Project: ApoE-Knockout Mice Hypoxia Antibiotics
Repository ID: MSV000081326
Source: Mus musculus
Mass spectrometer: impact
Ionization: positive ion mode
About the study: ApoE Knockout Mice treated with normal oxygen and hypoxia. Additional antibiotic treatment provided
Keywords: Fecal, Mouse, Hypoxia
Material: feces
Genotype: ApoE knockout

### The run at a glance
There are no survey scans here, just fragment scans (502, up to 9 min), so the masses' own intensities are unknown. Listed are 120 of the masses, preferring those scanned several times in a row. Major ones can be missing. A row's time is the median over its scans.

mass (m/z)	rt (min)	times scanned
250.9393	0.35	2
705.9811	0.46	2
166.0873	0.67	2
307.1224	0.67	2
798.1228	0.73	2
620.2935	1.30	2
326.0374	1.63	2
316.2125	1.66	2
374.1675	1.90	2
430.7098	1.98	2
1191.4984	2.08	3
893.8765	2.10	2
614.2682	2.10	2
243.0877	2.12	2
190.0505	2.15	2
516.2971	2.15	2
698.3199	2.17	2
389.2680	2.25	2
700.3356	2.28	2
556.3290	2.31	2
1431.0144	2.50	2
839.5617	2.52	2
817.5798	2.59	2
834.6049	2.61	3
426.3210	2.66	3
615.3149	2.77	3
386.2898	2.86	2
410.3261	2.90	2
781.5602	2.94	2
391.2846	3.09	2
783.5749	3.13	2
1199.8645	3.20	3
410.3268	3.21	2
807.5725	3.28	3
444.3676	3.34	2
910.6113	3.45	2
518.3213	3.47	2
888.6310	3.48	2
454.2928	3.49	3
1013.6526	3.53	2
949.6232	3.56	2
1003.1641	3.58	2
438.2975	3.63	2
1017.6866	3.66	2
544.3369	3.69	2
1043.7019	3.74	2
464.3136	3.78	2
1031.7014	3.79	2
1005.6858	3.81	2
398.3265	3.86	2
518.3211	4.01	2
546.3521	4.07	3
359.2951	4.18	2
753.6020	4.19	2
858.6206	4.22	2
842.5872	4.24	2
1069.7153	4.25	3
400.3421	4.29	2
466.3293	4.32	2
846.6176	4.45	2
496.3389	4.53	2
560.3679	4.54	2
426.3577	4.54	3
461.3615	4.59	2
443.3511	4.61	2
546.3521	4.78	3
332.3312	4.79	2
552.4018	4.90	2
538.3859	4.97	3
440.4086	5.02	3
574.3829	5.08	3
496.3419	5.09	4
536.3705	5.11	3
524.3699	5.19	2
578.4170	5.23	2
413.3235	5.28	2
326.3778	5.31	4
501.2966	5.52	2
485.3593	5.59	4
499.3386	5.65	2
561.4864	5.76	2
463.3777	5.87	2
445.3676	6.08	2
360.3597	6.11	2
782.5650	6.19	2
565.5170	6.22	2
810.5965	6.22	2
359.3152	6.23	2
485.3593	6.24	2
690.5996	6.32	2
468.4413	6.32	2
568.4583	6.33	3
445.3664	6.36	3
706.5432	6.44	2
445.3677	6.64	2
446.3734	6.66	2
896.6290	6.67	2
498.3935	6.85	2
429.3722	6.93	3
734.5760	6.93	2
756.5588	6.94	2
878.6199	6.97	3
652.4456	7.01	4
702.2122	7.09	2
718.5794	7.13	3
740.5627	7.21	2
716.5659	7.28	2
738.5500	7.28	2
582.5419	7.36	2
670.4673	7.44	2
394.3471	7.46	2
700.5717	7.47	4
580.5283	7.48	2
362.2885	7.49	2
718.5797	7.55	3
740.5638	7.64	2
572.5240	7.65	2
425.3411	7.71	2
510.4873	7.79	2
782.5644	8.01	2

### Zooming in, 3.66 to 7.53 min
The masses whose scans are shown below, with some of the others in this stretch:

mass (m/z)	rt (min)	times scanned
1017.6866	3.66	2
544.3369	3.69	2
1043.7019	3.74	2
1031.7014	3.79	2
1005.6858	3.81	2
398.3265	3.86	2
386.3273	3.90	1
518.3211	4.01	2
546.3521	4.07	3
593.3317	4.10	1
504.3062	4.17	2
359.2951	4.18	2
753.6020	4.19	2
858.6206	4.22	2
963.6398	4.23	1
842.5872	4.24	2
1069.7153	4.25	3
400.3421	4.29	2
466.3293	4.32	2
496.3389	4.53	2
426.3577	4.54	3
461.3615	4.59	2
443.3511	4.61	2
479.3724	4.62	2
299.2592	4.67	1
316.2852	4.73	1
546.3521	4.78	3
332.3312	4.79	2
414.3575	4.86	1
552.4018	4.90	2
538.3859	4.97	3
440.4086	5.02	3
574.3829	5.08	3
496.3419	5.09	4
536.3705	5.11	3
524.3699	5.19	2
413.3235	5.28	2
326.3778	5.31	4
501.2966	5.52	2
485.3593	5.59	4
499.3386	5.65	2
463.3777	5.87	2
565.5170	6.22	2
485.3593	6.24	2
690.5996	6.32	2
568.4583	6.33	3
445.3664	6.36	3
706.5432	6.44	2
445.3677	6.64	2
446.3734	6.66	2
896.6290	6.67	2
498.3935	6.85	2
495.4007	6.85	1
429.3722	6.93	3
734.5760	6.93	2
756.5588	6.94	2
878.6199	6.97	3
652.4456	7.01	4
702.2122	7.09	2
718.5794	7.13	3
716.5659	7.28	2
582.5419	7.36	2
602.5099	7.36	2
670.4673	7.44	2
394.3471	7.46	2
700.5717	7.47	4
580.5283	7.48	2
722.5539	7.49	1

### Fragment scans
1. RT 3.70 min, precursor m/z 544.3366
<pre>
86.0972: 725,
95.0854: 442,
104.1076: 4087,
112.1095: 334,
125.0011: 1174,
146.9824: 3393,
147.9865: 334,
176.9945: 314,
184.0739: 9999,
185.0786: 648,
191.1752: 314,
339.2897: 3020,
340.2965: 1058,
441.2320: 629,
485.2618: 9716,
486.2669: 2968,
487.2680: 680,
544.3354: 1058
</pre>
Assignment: Composition C26H52NNaO7P+; not identified further. (p = 1.00).
Peak assignments: 544.3354 C26H52NNaO7P+ precursor | 485.2618 C23H43NaO7P+ loss of C3H9N | 146.9824 C2H5NaO4P+ | 104.1076 C5H14NO+ | 95.0854 C7H11+ | 86.0972 C5H12N+

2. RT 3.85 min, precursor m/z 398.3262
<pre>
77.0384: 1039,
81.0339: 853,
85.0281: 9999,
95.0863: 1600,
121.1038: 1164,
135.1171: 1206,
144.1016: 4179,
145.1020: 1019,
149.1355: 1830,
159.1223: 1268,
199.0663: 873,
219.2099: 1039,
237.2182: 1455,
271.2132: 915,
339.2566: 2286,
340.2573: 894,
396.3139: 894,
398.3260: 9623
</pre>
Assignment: acylcarnitine; CAR 16:1; C23H43NO4; [M+H]+.
Peak assignments: 398.3260 C23H44NO4+ precursor | 339.2566 C20H35O4+ loss of C3H9N | 219.2099 C16H27+ | 144.1016 C7H14NO2+ | 135.1171 C10H15+ | 95.0863 C7H11+ | 85.0281 C4H5O2+ | 81.0339 C5H5O+ | 77.0384 C6H5+

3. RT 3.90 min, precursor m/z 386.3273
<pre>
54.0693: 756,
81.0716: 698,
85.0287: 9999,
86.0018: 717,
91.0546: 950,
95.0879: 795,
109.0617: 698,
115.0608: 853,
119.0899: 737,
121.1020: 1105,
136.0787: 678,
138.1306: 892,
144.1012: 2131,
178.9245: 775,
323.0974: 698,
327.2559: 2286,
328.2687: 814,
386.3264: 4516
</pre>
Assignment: Fragments are those of a acylcarnitine. Mass fits CAR 15:0, C22H43NO4, as [M+H]+.
Peak assignments: 386.3264 C22H44NO4+ precursor | 327.2559 C19H35O4+ loss of C3H9N | 144.1012 C7H14NO2+ | 121.1020 C9H13+ | 91.0546 C7H7+ | 85.0287 C4H5O2+

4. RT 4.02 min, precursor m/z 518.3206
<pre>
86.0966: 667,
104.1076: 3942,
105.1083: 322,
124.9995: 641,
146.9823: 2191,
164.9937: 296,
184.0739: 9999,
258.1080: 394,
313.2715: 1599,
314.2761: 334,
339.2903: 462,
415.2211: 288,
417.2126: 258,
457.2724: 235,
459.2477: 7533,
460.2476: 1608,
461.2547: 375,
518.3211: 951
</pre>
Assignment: Composition C24H50NNaO7P+; not identified further. (p = 1.00). Class: Glycerophospholipids.
Peak assignments: 518.3211 C24H50NNaO7P+ precursor | 460.2476 C20H40NNaO7P+ loss of C4H10 | 459.2477 C21H41NaO7P+ loss of C3H9N | 146.9823 C2H5NaO4P+ | 104.1076 C5H14NO+ | 86.0966 C5H12N+

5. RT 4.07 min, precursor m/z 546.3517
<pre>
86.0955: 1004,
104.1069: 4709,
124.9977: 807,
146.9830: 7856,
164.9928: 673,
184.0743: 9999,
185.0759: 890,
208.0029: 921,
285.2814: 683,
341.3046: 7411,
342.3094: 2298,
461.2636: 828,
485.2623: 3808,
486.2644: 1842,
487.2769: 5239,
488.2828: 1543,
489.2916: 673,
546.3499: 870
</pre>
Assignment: Composition C26H54NNaO7P+; not identified further. (p = 1.00).
Peak assignments: 487.2769 C23H45NaO7P+ loss of C3H9N | 461.2636 C21H43NaO7P+ loss of C5H11N | 341.3046 C21H41O3+ | 285.2814 C18H37O2+ | 164.9928 C2H7NaO5P+ | 104.1069 C5H14NO+ | 86.0955 C5H12N+

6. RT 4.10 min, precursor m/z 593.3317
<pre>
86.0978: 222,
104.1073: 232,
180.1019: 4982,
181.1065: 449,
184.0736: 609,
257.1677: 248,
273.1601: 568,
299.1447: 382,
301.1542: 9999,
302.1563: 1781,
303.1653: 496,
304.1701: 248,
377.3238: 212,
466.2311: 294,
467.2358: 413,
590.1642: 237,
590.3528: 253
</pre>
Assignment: Ion C33H45N4O6+, likely [M+H]+ of C33H44N4O6; structure open. (p = 0.95).
Peak assignments: 467.2358 C30H31N2O3+ | 303.1653 C12H23N4O5+ | 273.1601 C16H21N2O2+ | 180.1019 C10H14NO2+
Candidates for C33H44N4O6 [M+H]+, with the chance of each: 0.45 Urobilinogen, CCC1=C(C)C(Cc2[nH]c(Cc3[nH]c(CC4NC(=O)C(C)=C4CC)c(C)c3CCC(=O)O)c(CCC(=O)O)c2C)NC1=O | 0.55 none of these

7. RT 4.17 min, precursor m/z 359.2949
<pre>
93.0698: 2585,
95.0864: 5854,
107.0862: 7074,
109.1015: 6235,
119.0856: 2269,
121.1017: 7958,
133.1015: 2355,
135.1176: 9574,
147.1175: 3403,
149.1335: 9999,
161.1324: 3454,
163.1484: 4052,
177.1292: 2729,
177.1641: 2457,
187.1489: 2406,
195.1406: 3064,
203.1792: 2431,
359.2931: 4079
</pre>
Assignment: Composition C24H39O2+; not identified further. (p = 1.00).
Peak assignments: 359.2931 C24H39O2+ precursor | 203.1792 C15H23+ | 187.1489 C14H19+ | 177.1641 C13H21+ | 177.1292 C12H17O+ | 163.1484 C12H19+ | 161.1324 C12H17+ | 149.1335 C11H17+ | 147.1175 C11H15+ | 135.1176 C10H15+ | 133.1015 C10H13+ | 121.1017 C9H13+ | 119.0856 C9H11+ | 109.1015 C8H13+ | 107.0862 C8H11+ | 95.0864 C7H11+ | 93.0698 C7H9+

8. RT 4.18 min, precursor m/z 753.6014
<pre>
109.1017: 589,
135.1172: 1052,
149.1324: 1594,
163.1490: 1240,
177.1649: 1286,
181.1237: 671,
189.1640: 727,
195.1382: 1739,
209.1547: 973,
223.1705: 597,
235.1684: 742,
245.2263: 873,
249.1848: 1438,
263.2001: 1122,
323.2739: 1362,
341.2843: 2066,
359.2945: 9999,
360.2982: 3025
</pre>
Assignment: Composition C48H81O6+; not identified further. (p = 1.00). Class: Steroids and steroid derivatives.
Peak assignments: 359.2945 C24H39O2+ | 341.2843 C24H37O+ | 323.2739 C24H35+ | 263.2001 C17H27O2+ | 249.1848 C16H25O2+ | 245.2263 C18H29+ | 235.1684 C15H23O2+ | 223.1705 C14H23O2+ | 209.1547 C13H21O2+ | 195.1382 C12H19O2+ | 189.1640 C14H21+ | 181.1237 C11H17O2+ | 177.1649 C13H21+ | 163.1490 C12H19+ | 149.1324 C11H17+ | 135.1172 C10H15+ | 109.1017 C8H13+

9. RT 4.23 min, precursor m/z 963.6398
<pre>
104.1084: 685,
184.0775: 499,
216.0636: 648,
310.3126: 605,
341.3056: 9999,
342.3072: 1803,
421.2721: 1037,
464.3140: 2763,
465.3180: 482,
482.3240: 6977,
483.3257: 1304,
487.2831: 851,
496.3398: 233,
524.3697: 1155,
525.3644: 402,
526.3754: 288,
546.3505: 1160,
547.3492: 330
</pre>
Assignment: Composition C46H97N2O14P2+; not identified further. (p = 0.95).
Peak assignments: 341.3056 C21H41O3+ | 310.3126 C20H40NO+ | 216.0636 C5H15NO6P+ | 184.0775 C12H10NO+ | 104.1084 C5H14NO+

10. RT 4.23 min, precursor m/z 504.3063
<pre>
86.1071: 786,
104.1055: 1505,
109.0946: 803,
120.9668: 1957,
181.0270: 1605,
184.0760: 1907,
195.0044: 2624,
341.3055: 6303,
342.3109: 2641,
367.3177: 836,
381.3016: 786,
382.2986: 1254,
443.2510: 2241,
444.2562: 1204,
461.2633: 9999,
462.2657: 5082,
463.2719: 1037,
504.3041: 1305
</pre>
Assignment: Tentatively the lipid LPE 18:0 (C23H48NO7P, [M+Na]+). (p = 0.64).
Peak assignments: 504.3041 C23H48NNaO7P+ precursor | 461.2633 C21H43NaO7P+ loss of C2H5N | 443.2510 C21H41NaO6P+ loss of C2H7NO | 367.3177 C21H44NaO3+ | 341.3055 C21H41O3+ | 184.0760 C12H10NO+

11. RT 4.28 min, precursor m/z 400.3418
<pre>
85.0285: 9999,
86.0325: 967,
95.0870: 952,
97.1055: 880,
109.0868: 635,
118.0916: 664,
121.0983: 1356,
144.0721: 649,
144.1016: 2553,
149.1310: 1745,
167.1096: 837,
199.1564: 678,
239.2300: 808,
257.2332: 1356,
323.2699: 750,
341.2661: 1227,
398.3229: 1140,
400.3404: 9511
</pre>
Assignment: acylcarnitine; CAR 16:0; C23H45NO4; [M+H]+. The spectrum gives chain length, not branching or attachment site.
Peak assignments: 400.3404 C23H46NO4+ precursor | 144.1016 C7H14NO2+ | 95.0870 C7H11+ | 85.0285 C4H5O2+

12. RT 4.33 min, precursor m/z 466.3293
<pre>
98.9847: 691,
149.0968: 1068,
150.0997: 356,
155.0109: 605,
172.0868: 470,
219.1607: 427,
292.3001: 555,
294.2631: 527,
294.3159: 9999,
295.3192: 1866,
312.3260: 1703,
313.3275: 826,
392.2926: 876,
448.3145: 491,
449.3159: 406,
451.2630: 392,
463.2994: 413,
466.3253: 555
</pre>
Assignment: Ion C23H49NO6P+, likely [M+H]+ of C23H48NO6P; structure open. (p = 0.92). Class: Glycerophospholipids.
Peak assignments: 466.3253 C23H49NO6P+ precursor | 392.2926 C20H43NO4P+ loss of C3H6O2 | 312.3260 C20H42NO+ | 294.3159 C20H40N+ | 292.3001 C20H38N+ | 155.0109 C3H8O5P+ | 149.0968 C10H13O+ | 98.9847 H4O4P+
Candidates for C23H48NO6P [M+H]+, with the chance of each: 0.09 CCCCCCCCC=CCCCCCCCCNCCOP(=O)(O)OCC(O)CO (in silico) | 0.91 none of these

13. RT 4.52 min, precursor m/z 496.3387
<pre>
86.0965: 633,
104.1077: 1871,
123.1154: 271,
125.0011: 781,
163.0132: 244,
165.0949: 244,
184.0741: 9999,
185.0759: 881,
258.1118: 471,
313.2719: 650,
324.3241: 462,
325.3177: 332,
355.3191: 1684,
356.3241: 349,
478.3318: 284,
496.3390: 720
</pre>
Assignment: Composition C24H51NO7P+; not identified further. (p = 0.99).
Peak assignments: 496.3390 C24H51NO7P+ precursor | 355.3191 C22H43O3+ | 324.3241 C21H42NO+ | 313.2719 C19H37O3+ | 184.0741 C5H15NO4P+ | 125.0011 C2H6O4P+ | 104.1077 C5H14NO+ | 86.0965 C5H12N+

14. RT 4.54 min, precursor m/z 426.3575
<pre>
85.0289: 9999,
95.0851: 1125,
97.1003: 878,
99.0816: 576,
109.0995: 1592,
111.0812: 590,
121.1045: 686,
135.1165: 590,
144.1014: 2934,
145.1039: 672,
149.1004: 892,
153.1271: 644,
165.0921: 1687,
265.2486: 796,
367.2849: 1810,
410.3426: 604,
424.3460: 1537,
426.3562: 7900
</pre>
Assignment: CAR 18:1, C25H47NO4, [M+H]+; acylcarnitine by its class-specific fragments.
Peak assignments: 426.3562 C25H48NO4+ precursor | 367.2849 C22H39O4+ loss of C3H9N | 165.0921 C10H13O2+ | 153.1271 C10H17O+ | 144.1014 C7H14NO2+ | 135.1165 C10H15+ | 111.0812 C7H11O+ | 99.0816 C6H11O+ | 97.1003 C7H13+ | 95.0851 C7H11+ | 85.0289 C4H5O2+

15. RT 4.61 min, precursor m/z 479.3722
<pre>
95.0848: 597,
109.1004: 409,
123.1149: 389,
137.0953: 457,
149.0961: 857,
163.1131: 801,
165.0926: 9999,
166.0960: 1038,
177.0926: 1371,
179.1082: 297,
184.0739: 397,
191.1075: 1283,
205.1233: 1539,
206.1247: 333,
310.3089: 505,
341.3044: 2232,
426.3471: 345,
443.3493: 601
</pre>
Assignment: Ion C29H51O5+, likely [M+H]+ of C29H50O5; structure open. (p = 0.94).
Peak assignments: 443.3493 C29H47O3+ loss of 2 H2O | 341.3044 C21H41O3+ | 205.1233 C13H17O2+ | 191.1075 C12H15O2+ | 177.0926 C11H13O2+ | 165.0926 C10H13O2+ | 163.1131 C11H15O+ | 149.0961 C10H13O+ | 137.0953 C9H13O+ | 109.1004 C8H13+ | 95.0848 C7H11+
Candidates for C29H50O5 [M+H]+, with the chance of each: 0.45 Cc1c(C)c2c(c(C)c1O)CCC(C)(CCCC(C)CCCC(C)(O)CCC(O)C(C)(C)O)O2 | 0.09 Cc1c(C)c2c(c(C)c1O)CCC(C)(CCCC(CO)CCCC(CO)CCCC(C)CO)O2 | 0.07 CCC(O)C(O)CCC(C)(O)CCCC(C)CCCC1(C)CCc2c(C)c(O)c(C)c(C)c2O1 | 0.39 none of these

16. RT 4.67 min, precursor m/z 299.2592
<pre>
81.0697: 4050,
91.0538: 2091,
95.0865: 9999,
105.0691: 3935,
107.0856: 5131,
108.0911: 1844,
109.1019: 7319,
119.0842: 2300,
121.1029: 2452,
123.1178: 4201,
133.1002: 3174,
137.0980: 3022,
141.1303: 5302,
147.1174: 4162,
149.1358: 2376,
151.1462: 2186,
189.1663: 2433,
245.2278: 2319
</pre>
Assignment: [M+H]+ of C18H34O3; best candidate, uncertain: 10-Oxooctadecanoic acid, CCCCCCCCC(=O)CCCCCCCCC(=O)O. (p = 0.61). Class: Fatty Acyls.
Peak assignments: 245.2278 C18H29+ loss of 3 H2O | 147.1174 C11H15+ | 133.1002 C10H13+ | 123.1178 C9H15+ | 121.1029 C9H13+ | 109.1019 C8H13+ | 107.0856 C8H11+ | 105.0691 C8H9+ | 95.0865 C7H11+ | 91.0538 C7H7+ | 81.0697 C6H9+
Candidates for C18H34O3 [M+H]+, with the chance of each: 0.61 10-Oxooctadecanoic acid, CCCCCCCCC(=O)CCCCCCCCC(=O)O | 0.39 none of these

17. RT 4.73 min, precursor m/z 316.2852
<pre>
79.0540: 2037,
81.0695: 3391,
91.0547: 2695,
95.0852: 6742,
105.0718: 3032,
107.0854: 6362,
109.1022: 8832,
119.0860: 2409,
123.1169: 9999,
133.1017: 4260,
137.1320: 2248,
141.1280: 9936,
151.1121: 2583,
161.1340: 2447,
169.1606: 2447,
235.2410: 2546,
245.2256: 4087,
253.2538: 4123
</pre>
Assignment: Comes out with scan 16, and together they fit one molecule, C18H34O3, as [M+H]+ there and [M+NH4]+ here. So this ion is probably C18H38NO3+.
Peak assignments: 253.2538 C17H33O+ loss of CH5NO2 | 245.2256 C18H29+ | 235.2410 C17H31+ | 169.1606 C11H21O+ | 161.1340 C12H17+ | 151.1121 C10H15O+ | 141.1280 C9H17O+ | 137.1320 C10H17+ | 133.1017 C10H13+ | 123.1169 C9H15+ | 119.0860 C9H11+ | 109.1022 C8H13+ | 107.0854 C8H11+ | 95.0852 C7H11+ | 91.0547 C7H7+ | 81.0695 C6H9+ | 79.0540 C6H7+
Candidates for C18H34O3 [M+NH4]+, with the chance of each: 0.48 10-Oxooctadecanoic acid, CCCCCCCCC(=O)CCCCCCCCC(=O)O | 0.03 9-Oxooctadecanoic acid, CCCCCCCCCC(=O)CCCCCCCC(=O)O | 0.49 none of these

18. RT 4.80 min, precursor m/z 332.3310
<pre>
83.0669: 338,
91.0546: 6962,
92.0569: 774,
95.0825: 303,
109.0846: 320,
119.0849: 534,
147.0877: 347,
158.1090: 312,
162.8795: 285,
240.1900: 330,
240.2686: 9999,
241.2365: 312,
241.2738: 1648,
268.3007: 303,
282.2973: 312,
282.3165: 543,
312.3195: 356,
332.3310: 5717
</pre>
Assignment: Benzyl-dimethyl-tetradecylammonium, CCCCCCCCCCCCCC[N+](C)(C)Cc1ccccc1 or a close isomer (C23H42N, [M]+). (p = 0.94).
Peak assignments: 332.3310 C23H42N+ precursor | 282.3165 C19H40N+ loss of C4H2 | 240.2686 C16H34N+ loss of C7H8 | 119.0849 C9H11+ | 91.0546 C7H7+

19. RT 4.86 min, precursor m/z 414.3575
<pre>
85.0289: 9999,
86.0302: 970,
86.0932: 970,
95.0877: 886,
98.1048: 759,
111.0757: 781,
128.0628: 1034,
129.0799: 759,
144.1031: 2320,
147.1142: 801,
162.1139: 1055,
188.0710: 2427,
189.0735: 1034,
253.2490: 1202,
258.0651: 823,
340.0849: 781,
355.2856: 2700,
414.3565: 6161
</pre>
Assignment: Level 3: CAR 17:0 | C24H47NO4 | [M+H]+. Branching and the place of the chain on the backbone are not determined.
Peak assignments: 414.3565 C24H48NO4+ precursor | 355.2856 C21H39O4+ loss of C3H9N | 162.1139 C7H16NO3+ | 144.1031 C7H14NO2+ | 85.0289 C4H5O2+

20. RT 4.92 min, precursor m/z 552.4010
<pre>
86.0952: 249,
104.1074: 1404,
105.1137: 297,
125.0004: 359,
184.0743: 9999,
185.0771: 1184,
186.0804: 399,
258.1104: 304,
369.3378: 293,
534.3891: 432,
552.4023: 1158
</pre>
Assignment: [M+H]+ of LPC 20:0, C28H58NO7P (rule-based lipid annotation).
Peak assignments: 552.4023 C28H59NO7P+ precursor | 534.3891 C28H57NO6P+ loss of H2O | 184.0743 C5H15NO4P+ | 104.1074 C5H14NO+

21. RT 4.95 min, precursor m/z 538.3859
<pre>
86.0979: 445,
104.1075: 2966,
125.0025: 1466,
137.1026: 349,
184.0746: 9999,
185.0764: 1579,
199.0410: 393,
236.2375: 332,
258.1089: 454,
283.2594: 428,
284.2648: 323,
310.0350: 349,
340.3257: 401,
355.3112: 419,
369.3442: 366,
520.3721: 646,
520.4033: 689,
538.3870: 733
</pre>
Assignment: lysophosphatidylcholine; LPC 19:0; C27H56NO7P; [M+H]+.
Peak assignments: 538.3870 C27H57NO7P+ precursor | 258.1089 C8H21NO6P+ | 104.1075 C5H14NO+ | 86.0979 C5H12N+

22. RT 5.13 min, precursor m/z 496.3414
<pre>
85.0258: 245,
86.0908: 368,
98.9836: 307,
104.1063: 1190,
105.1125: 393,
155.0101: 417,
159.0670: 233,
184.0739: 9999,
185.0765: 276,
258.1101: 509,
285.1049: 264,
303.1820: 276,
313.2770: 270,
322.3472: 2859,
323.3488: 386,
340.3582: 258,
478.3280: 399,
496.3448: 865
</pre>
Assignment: LPC 16:0, C24H50NO7P, [M+H]+; lysophosphatidylcholine by its class-specific fragments. The spectrum gives chain length, not branching or attachment site.
Peak assignments: 496.3448 C24H51NO7P+ precursor | 322.3472 C22H44N+ | 258.1101 C8H21NO6P+ | 184.0739 C5H15NO4P+ | 155.0101 C3H8O5P+ | 104.1063 C5H14NO+

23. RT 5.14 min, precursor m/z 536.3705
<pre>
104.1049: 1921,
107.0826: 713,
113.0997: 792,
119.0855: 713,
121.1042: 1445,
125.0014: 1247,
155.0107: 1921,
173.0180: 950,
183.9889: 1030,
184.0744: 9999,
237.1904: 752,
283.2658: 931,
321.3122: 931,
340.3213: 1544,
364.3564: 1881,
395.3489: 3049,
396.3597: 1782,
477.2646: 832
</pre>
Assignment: Best ion formula, uncertain: C27H55NO7P+. (p = 0.76).
Peak assignments: 364.3564 C24H46NO+ | 340.3213 C21H42NO2+ | 283.2658 C18H35O2+ | 184.0744 C5H15NO4P+ | 155.0107 C3H8O5P+ | 125.0014 C2H6O4P+ | 119.0855 C9H11+

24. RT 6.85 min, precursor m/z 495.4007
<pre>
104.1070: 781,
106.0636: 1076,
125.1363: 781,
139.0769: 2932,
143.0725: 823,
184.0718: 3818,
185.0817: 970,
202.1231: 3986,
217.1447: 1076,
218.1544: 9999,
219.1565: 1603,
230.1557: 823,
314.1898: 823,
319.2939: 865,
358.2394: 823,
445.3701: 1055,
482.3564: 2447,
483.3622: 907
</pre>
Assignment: Low-mass fragments fit 104.1070 C5H14NO+. No confident formula. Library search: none.

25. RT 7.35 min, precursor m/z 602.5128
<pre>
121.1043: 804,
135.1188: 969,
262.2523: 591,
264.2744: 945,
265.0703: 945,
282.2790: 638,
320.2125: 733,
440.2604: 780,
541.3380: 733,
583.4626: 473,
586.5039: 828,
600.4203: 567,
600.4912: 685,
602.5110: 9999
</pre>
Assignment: Best ion formula, uncertain: C38H68NO4+.

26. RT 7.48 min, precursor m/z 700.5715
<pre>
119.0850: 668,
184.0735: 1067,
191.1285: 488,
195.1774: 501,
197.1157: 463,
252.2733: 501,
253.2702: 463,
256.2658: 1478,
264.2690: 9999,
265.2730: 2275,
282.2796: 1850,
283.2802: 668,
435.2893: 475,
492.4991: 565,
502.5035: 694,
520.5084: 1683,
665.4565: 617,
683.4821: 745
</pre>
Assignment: Level 3: HexCer 18:1;O2/16:0 | C40H77NO8 | [M+H]+. Double-bond positions are not determined.
Peak assignments: 520.5084 C34H66NO2+ | 502.5035 C34H64NO+ | 282.2796 C18H36NO+ | 264.2690 C18H34N+ | 256.2658 C16H34NO+ | 191.1285 C9H19O4+ | 119.0850 C9H11+

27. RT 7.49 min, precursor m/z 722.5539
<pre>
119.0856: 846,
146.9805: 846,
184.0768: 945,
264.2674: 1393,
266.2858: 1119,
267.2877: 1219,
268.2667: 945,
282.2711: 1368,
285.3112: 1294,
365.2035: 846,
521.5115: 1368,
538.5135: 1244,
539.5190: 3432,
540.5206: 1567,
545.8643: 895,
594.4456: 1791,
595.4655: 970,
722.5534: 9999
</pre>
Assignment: Elutes with scan 26, and together they fit one molecule, C40H77NO8, as [M+H]+ there and [M+Na]+ here. Tentatively the lipid HexCer 34:1;O2 (C40H77NO8, [M+Na]+). This ion alone may not settle the call. (p = 0.59).
Peak assignments: 722.5534 C40H77NNaO8+ precursor | 268.2667 C17H34NO+ | 266.2858 C18H36N+ | 184.0768 C12H10NO+ | 119.0856 C9H11+

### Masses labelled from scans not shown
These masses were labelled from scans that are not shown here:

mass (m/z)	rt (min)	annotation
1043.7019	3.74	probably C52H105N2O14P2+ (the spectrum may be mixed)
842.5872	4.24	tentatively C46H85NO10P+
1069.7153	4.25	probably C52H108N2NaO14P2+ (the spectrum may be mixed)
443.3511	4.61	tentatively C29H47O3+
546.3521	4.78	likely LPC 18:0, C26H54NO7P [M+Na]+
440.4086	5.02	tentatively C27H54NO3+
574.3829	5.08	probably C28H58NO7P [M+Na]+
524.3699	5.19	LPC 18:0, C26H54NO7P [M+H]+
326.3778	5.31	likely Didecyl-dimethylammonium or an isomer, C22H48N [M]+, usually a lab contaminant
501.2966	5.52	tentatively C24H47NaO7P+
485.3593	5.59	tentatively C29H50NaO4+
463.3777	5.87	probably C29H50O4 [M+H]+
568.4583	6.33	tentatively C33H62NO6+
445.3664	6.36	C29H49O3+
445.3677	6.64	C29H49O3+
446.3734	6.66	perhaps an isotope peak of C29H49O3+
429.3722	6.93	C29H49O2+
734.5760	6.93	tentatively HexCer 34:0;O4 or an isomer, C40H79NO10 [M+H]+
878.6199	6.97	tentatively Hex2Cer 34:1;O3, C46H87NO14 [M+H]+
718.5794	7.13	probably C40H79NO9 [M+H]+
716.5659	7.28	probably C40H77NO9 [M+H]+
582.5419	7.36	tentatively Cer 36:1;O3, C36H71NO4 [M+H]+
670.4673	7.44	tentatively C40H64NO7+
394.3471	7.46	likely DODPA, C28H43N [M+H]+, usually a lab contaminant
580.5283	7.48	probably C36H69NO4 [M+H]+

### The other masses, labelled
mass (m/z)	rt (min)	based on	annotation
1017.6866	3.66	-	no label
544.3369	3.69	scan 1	C26H52NNaO7P+
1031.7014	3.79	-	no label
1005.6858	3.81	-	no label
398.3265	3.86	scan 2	CAR 16:1, C23H43NO4 [M+H]+
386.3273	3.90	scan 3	CAR 15:0, C22H43NO4 [M+H]+
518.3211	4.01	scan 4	C24H50NNaO7P+
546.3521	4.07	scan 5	C26H54NNaO7P+
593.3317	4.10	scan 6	probably C33H44N4O6 [M+H]+
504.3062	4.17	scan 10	tentatively LPE 18:0, C23H48NO7P [M+Na]+
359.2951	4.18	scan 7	C24H39O2+
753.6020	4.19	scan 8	C48H81O6+
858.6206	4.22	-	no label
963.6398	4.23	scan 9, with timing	probably [2M+H]+ of the molecule that gives 504.3062 (tentatively LPE 18:0)
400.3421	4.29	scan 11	CAR 16:0, C23H45NO4 [M+H]+
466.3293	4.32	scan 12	probably C23H48NO6P [M+H]+
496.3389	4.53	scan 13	C24H51NO7P+
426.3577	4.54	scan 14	CAR 18:1, C25H47NO4 [M+H]+
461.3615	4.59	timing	probably [M+H-H2O]+ of the molecule that gives 479.3724 (C29H50O5)
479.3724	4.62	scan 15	probably C29H50O5 [M+H]+
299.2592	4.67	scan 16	tentatively 10-Oxooctadecanoic acid, C18H34O3 [M+H]+
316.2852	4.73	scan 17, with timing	probably [M+NH4]+ of the molecule that gives 299.2592 (tentatively 10-Oxooctadecanoic acid)
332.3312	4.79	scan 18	Benzyl-dimethyl-tetradecylammonium or an isomer, C23H42N [M]+, usually a lab contaminant
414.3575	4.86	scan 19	CAR 17:0, C24H47NO4 [M+H]+
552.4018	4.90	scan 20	LPC 20:0, C28H58NO7P [M+H]+
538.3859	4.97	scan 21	LPC 19:0, C27H56NO7P [M+H]+
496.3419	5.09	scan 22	LPC 16:0, C24H50NO7P [M+H]+
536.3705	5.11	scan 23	tentatively C27H55NO7P+
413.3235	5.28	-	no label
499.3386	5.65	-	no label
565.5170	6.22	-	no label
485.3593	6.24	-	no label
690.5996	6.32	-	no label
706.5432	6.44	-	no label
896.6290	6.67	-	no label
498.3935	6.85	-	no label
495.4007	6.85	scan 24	no label
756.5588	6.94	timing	probably [M+Na]+ of the molecule that gives 734.5760 (tentatively HexCer 34:0;O4 or an isomer)
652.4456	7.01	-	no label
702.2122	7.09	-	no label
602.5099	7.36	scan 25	tentatively C38H68NO4+
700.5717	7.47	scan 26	HexCer 18:1;O2/16:0, C40H77NO8 [M+H]+
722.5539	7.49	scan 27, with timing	probably [M+Na]+ of the molecule that gives 700.5717 (HexCer 18:1;O2/16:0)

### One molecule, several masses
- At 4.17 min, 2 masses probably come from one molecule, tentatively LPE 18:0 (C23H48NO7P): 504.3062 [M+Na]+ and 963.6398 [2M+H]+.
- At 4.62 min, 2 masses probably come from one molecule, C29H50O5: 479.3724 [M+H]+ and 461.3615 [M+H-H2O]+.
- At 4.67 min, 2 masses probably come from one molecule, tentatively 10-Oxooctadecanoic acid (C18H34O3): 299.2592 [M+H]+ and 316.2852 [M+NH4]+.
- At 6.93 min, 2 masses probably come from one molecule, tentatively HexCer 34:0;O4 or an isomer (C40H79NO10): 734.5760 [M+H]+ and 756.5588 [M+Na]+.
- At 7.47 min, 2 masses probably come from one molecule, HexCer 18:1;O2/16:0 (C40H77NO8): 700.5717 [M+H]+ and 722.5539 [M+Na]+.